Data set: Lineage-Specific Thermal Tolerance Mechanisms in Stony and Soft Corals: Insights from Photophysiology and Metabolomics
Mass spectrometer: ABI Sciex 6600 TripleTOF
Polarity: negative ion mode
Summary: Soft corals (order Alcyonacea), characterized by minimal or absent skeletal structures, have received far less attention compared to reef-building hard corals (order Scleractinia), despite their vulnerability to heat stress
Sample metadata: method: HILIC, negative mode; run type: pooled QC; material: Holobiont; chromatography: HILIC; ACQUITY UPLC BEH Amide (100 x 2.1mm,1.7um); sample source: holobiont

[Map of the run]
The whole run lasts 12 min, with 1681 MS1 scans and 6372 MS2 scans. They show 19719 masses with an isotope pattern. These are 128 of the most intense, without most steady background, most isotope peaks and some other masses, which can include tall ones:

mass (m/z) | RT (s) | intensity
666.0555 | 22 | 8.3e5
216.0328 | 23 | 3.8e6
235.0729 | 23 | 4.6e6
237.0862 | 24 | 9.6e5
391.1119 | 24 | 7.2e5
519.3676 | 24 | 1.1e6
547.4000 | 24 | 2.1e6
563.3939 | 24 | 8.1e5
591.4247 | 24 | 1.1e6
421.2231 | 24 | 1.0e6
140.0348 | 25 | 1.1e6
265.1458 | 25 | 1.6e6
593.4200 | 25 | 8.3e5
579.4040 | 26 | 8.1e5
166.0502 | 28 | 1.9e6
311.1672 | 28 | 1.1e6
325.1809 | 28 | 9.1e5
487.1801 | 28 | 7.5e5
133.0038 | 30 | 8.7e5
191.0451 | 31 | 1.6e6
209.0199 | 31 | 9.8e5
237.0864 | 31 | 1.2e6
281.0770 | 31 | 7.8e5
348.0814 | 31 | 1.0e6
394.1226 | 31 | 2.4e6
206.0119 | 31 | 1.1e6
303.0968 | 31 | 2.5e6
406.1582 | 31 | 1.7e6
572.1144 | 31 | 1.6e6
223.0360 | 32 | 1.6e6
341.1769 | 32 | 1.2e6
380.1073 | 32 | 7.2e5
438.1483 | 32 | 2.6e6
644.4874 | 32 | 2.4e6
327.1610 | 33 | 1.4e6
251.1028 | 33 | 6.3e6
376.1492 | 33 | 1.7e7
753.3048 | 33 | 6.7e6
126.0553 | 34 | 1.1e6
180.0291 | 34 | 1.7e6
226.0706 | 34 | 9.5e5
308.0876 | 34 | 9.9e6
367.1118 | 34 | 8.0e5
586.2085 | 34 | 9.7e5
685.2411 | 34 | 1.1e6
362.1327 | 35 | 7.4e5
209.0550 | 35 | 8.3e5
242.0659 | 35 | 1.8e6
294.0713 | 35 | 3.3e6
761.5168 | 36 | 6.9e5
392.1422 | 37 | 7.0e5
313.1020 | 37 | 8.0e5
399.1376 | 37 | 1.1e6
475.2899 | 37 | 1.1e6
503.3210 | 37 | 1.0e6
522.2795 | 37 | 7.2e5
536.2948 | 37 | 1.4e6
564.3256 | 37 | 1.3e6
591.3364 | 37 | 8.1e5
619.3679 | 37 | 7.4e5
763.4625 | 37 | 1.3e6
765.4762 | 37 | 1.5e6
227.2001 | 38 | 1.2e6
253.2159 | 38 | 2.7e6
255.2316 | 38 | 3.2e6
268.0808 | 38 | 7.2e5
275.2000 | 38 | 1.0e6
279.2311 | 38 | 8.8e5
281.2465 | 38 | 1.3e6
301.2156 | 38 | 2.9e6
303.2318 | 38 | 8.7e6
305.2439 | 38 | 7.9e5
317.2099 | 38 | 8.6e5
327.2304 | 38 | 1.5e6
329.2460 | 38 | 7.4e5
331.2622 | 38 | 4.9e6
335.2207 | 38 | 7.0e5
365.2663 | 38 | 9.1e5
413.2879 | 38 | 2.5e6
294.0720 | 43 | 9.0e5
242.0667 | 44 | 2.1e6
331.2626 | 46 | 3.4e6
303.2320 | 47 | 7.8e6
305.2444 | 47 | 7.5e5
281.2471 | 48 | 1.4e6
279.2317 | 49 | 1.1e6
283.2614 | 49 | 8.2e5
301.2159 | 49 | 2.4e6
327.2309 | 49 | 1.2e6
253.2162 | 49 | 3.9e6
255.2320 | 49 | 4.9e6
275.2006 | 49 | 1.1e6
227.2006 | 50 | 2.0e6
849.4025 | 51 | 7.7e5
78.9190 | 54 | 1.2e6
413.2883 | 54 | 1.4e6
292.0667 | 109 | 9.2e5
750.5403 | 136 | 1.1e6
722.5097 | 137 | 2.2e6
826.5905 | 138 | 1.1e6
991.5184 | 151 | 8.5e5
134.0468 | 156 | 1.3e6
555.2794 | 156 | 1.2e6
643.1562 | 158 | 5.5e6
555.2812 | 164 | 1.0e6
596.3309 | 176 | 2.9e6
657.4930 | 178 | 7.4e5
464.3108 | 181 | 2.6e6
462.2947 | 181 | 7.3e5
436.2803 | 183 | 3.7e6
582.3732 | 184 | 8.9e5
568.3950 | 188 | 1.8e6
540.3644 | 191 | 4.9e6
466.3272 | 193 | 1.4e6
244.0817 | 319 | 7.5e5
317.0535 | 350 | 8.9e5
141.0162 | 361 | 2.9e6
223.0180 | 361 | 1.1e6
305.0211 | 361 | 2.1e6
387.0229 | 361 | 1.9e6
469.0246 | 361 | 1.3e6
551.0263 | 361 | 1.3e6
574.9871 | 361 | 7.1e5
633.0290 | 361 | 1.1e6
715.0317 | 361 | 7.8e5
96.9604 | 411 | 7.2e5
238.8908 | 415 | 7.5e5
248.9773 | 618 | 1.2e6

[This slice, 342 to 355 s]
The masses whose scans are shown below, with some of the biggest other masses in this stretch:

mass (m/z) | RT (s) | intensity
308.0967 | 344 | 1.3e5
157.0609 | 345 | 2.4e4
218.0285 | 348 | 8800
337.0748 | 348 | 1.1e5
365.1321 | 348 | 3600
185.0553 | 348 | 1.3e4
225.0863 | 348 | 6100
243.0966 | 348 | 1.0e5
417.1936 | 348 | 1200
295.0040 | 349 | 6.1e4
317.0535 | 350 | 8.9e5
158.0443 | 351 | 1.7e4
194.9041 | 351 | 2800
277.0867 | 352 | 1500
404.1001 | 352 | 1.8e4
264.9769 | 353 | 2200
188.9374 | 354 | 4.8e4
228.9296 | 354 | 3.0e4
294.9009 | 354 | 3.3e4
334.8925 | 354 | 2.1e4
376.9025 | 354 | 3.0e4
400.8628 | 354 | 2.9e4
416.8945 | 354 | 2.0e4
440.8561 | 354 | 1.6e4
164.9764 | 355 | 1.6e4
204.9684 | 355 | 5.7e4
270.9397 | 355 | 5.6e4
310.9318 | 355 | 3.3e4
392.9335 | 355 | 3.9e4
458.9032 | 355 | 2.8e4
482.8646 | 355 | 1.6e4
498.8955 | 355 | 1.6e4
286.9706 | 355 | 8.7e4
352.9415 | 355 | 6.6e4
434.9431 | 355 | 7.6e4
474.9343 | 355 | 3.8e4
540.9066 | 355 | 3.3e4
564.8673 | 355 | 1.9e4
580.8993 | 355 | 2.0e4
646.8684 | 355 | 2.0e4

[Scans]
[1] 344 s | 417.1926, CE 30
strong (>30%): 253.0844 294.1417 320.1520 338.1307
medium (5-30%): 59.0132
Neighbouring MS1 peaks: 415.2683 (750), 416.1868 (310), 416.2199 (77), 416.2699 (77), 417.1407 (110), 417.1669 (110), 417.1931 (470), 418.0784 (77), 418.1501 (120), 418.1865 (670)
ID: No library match. Tentative formulas, best first: C24H25N4O3- 0.23. By mass alone: 59.0132 C2H3O2-.

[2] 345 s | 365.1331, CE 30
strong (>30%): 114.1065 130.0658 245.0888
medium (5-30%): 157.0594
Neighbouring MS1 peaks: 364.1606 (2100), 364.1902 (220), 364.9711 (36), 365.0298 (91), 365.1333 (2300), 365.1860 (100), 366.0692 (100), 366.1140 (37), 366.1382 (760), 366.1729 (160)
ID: Tentatively Tryptophan 2-C-mannoside, NC(Cc1c(C2OC(CO)C(O)C(O)C2O)[nH]c2ccccc12)C(=O)O (C17H22N2O7, [M-H]-). A better scan would help confirm this. Confidence 0.61.
Ranked candidates for C17H22N2O7 [M-H]-: Tryptophan 2-C-mannoside, NC(Cc1c(C2OC(CO)C(O)C(O)C2O)[nH]c2ccccc12)C(=O)O 0.61 | O=C(O)C1Cc2c([nH]c3ccccc23)C(C(O)C(O)C(O)C(O)CO)N1 0.04 | NC(Cc1c[nH]c2ccccc12)C(=O)C(O)C(=O)C(O)C(O)C(O)CO 0.03 | something else 0.32
Peak assignments: m/z 130.0658 C9H8N-

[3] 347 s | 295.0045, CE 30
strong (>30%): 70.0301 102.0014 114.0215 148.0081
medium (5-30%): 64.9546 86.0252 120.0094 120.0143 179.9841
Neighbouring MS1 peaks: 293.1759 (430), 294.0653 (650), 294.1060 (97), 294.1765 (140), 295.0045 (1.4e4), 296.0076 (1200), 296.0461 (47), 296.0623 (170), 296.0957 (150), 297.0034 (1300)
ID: Likely formula C8H12N2O6S2 ([M-H]-, ion C8H11N2O6S2-). Confidence 0.99. Likely class: Carboxylic acids and derivatives.
Ranked candidates for C8H12N2O6S2 [M-H]-: O=CNC(CSSCC(NC=O)C(=O)O)C(=O)O 0.48 | O=CNC(CSSCC(C=O)NC(=O)O)C(=O)O 0.12 | NC(CSSCC(C(=O)O)N(C=O)C=O)C(=O)O 0.06 | something else 0.34
Peak assignments: m/z 70.0301 C3H4NO- | m/z 86.0252 C3H4NO2- | m/z 102.0014 C3H4NOS- | m/z 148.0081 C4H6NO3S-

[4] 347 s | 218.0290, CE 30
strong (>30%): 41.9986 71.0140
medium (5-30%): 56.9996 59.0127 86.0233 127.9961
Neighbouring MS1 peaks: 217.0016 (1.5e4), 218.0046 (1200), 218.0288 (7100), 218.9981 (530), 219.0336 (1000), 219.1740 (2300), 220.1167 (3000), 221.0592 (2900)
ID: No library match. Tentative formulas, best first: C7H8NO7- 0.88. If right, neutral C7H9NO7, [M-H]-. Under C7H8NO7-: assigned product ions: 86.0233 C3H4NO2-, 71.0140 C3H3O2-, 59.0127 C2H3O2-, 56.9996 C2HO2-, 41.9986 CNO-. Neutral losses: C6H8O6 to 41.9986.

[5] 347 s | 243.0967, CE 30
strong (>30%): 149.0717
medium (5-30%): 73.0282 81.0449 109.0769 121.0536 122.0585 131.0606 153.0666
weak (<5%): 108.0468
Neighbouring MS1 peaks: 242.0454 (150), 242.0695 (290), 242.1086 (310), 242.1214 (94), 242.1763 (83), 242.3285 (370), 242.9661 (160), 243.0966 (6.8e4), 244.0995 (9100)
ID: Best ion formula, uncertain: C10H15N2O5-. Confidence 0.53.
Peak assignments: m/z 73.0282 C3H5O2- | m/z 81.0449 C4H5N2- | m/z 108.0468 C6H6NO- | m/z 109.0769 C6H9N2- | m/z 131.0606 C8H7N2- | m/z 149.0717 C8H9N2O- loss of C2H6O4 | m/z 153.0666 C7H9N2O2- loss of C3H6O3

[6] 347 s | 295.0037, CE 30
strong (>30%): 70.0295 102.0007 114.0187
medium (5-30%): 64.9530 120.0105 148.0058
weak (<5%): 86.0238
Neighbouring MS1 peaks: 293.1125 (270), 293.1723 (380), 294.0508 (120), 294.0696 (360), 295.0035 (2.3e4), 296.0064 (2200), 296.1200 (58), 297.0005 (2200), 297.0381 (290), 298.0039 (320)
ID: Likely formula C8H12N2O6S2 ([M-H]-, ion C8H11N2O6S2-). Confidence 0.99.
Ranked candidates for C8H12N2O6S2 [M-H]-: O=CNC(CSSCC(NC=O)C(=O)O)C(=O)O 0.48 | O=CNC(CSSCC(C=O)NC(=O)O)C(=O)O 0.12 | NC(CSSCC(C(=O)O)N(C=O)C=O)C(=O)O 0.06 | something else 0.34
Peak assignments: m/z 64.9530 HS2- | m/z 70.0295 C3H4NO- | m/z 86.0238 C3H4NO2- | m/z 102.0007 C3H4NOS- | m/z 114.0187 C4H4NO3- | m/z 148.0058 C4H6NO3S-

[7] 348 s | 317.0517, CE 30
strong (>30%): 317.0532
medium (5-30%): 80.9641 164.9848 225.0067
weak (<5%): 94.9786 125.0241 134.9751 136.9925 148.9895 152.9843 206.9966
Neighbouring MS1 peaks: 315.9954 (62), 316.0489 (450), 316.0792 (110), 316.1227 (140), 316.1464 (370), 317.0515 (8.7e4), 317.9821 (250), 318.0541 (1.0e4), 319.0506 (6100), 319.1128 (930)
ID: Likely formula C9H18O10S ([M-H]-, ion C9H17O10S-). Confidence 0.99.
Ranked candidates for C9H18O10S [M-H]-: O=S(=O)(O)CC1OC(OCC(O)CO)C(O)C(O)C1O 0.44 | O=S(=O)(O)CC1OC(OC(CO)CO)C(O)C(O)C1O 0.19 | something else 0.37
Peak assignments: m/z 80.9641 HO3S- | m/z 125.0241 C6H5O3- | m/z 134.9751 C3H3O4S- | m/z 136.9925 C3H5O4S- | m/z 148.9895 C4H5O4S- | m/z 164.9848 C4H5O5S- | m/z 206.9966 C6H7O6S- | m/z 225.0067 C6H9O7S- loss of C3H8O3 | m/z 317.0532 precursor

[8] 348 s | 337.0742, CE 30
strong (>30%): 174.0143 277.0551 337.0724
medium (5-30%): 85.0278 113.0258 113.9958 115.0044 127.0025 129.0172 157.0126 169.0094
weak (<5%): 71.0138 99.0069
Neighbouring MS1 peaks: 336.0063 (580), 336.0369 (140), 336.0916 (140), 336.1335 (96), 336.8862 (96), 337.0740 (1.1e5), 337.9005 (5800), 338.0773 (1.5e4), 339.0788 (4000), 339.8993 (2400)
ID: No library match. Formula: undetermined. Neutral losses: C2H4O2 to 277.0551, C6H12O6 to 157.0126. By mass alone: 113.0258 C5H5O3-.

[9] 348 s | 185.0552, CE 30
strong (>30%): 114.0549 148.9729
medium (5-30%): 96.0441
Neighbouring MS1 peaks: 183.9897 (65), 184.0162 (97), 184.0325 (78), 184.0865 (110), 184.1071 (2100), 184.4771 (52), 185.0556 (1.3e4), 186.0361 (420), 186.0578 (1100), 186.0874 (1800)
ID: Best ion formula, uncertain: C7H9N2O4-. Confidence 0.52.
Ranked candidates for C7H10N2O4 [M-H]-: CC(N)(C#N)CC(C(=O)O)C(=O)O (in silico) 0.11 | something else 0.89
Peak assignments: m/z 96.0441 C5H6NO- loss of C2H3NO3 | m/z 114.0549 C5H8NO2- loss of C2HNO2

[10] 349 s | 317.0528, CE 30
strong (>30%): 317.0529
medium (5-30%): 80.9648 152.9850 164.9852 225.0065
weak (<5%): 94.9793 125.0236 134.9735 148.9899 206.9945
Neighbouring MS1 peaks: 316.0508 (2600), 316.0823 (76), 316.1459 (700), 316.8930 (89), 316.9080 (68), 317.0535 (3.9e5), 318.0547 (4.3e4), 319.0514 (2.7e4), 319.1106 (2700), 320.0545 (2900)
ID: Likely formula C9H18O10S ([M-H]-, ion C9H17O10S-). Confidence 0.99.
Ranked candidates for C9H18O10S [M-H]-: O=S(=O)(O)CC1OC(OCC(O)CO)C(O)C(O)C1O 0.44 | O=S(=O)(O)CC1OC(OC(CO)CO)C(O)C(O)C1O 0.19 | something else 0.37
Peak assignments: m/z 80.9648 HO3S- | m/z 94.9793 CH3O3S- | m/z 125.0236 C6H5O3- | m/z 148.9899 C4H5O4S- | m/z 152.9850 C3H5O5S- | m/z 164.9852 C4H5O5S- | m/z 206.9945 C6H7O6S- | m/z 225.0065 C6H9O7S- loss of C3H8O3 | m/z 317.0529 precursor

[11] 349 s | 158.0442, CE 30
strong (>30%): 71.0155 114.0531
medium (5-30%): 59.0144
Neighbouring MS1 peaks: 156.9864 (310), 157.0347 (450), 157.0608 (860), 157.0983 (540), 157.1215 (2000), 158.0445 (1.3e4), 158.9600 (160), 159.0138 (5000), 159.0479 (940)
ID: Best ion formula, uncertain: C6H8NO4-. Confidence 0.57.
Peak assignments: m/z 59.0144 C2H3O2- loss of C4H5NO2 | m/z 71.0155 C3H3O2- loss of C3H5NO2

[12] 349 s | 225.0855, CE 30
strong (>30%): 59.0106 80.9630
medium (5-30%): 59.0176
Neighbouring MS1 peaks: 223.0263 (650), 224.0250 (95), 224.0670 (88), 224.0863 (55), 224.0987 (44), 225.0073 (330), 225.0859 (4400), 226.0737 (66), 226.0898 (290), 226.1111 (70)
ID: Ion formula C10H13N2O4-; adduct and structure open. A better scan would help confirm this. Much of the strong signal is not assigned to this ion.

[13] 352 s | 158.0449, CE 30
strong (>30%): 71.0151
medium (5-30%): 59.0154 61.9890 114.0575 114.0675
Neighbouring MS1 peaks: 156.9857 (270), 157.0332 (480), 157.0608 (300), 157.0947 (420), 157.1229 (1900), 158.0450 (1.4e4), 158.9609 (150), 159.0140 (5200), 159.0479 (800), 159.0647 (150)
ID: Ion formula C6H8NO4-; adduct and structure open. Confidence 1.00.
Peak assignments: m/z 59.0154 C2H3O2- loss of C4H5NO2 | m/z 71.0151 C3H3O2- loss of C3H5NO2 | m/z 114.0575 C5H8NO2- loss of CO2

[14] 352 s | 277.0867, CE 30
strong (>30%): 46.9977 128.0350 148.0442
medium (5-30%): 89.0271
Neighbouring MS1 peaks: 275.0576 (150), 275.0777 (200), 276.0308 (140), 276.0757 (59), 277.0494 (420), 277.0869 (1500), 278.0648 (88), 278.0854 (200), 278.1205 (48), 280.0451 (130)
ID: Ion formula C10H17N2O5S-; adduct and structure open. Confidence 0.99. Likely class: Carboxylic acids and derivatives.
Peak assignments: m/z 46.9977 CH3S- | m/z 128.0350 C5H6NO3- | m/z 148.0442 C5H10NO2S-

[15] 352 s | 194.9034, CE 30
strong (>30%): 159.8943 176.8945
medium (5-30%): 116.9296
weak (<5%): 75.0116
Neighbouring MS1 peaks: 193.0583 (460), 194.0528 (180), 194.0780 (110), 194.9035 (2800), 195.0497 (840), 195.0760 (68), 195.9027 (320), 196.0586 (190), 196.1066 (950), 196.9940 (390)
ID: Likely inorganic or metal-containing ion. Confidence 0.80.

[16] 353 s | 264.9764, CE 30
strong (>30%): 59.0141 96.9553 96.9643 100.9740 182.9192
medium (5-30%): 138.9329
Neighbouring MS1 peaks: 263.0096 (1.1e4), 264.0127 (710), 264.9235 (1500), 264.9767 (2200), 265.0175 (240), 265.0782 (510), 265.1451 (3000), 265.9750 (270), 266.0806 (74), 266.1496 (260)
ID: Likely inorganic or metal-containing ion. Confidence 0.80. The spectrum may be mixed.

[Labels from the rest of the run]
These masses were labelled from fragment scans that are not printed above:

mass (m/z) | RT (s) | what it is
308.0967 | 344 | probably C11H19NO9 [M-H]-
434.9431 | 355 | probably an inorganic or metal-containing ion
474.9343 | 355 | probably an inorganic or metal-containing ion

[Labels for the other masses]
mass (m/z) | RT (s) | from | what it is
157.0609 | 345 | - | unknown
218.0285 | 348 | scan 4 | unknown
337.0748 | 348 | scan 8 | unknown
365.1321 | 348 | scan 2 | tentatively Tryptophan 2-C-mannoside, C17H22N2O7 [M-H]-
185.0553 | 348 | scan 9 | tentatively C7H9N2O4-
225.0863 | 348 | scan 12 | probably C10H13N2O4- (the spectrum may be mixed)
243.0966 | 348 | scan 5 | tentatively C10H15N2O5-
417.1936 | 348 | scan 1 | unknown
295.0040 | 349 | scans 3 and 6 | probably C8H12N2O6S2 [M-H]-
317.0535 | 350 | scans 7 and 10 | probably C9H18O10S [M-H]-
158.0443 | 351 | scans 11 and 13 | tentatively C6H8NO4-
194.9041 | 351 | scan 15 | probably an inorganic or metal-containing ion
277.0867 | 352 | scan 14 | C10H17N2O5S-
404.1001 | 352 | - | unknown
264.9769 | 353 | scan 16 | probably an inorganic or metal-containing ion
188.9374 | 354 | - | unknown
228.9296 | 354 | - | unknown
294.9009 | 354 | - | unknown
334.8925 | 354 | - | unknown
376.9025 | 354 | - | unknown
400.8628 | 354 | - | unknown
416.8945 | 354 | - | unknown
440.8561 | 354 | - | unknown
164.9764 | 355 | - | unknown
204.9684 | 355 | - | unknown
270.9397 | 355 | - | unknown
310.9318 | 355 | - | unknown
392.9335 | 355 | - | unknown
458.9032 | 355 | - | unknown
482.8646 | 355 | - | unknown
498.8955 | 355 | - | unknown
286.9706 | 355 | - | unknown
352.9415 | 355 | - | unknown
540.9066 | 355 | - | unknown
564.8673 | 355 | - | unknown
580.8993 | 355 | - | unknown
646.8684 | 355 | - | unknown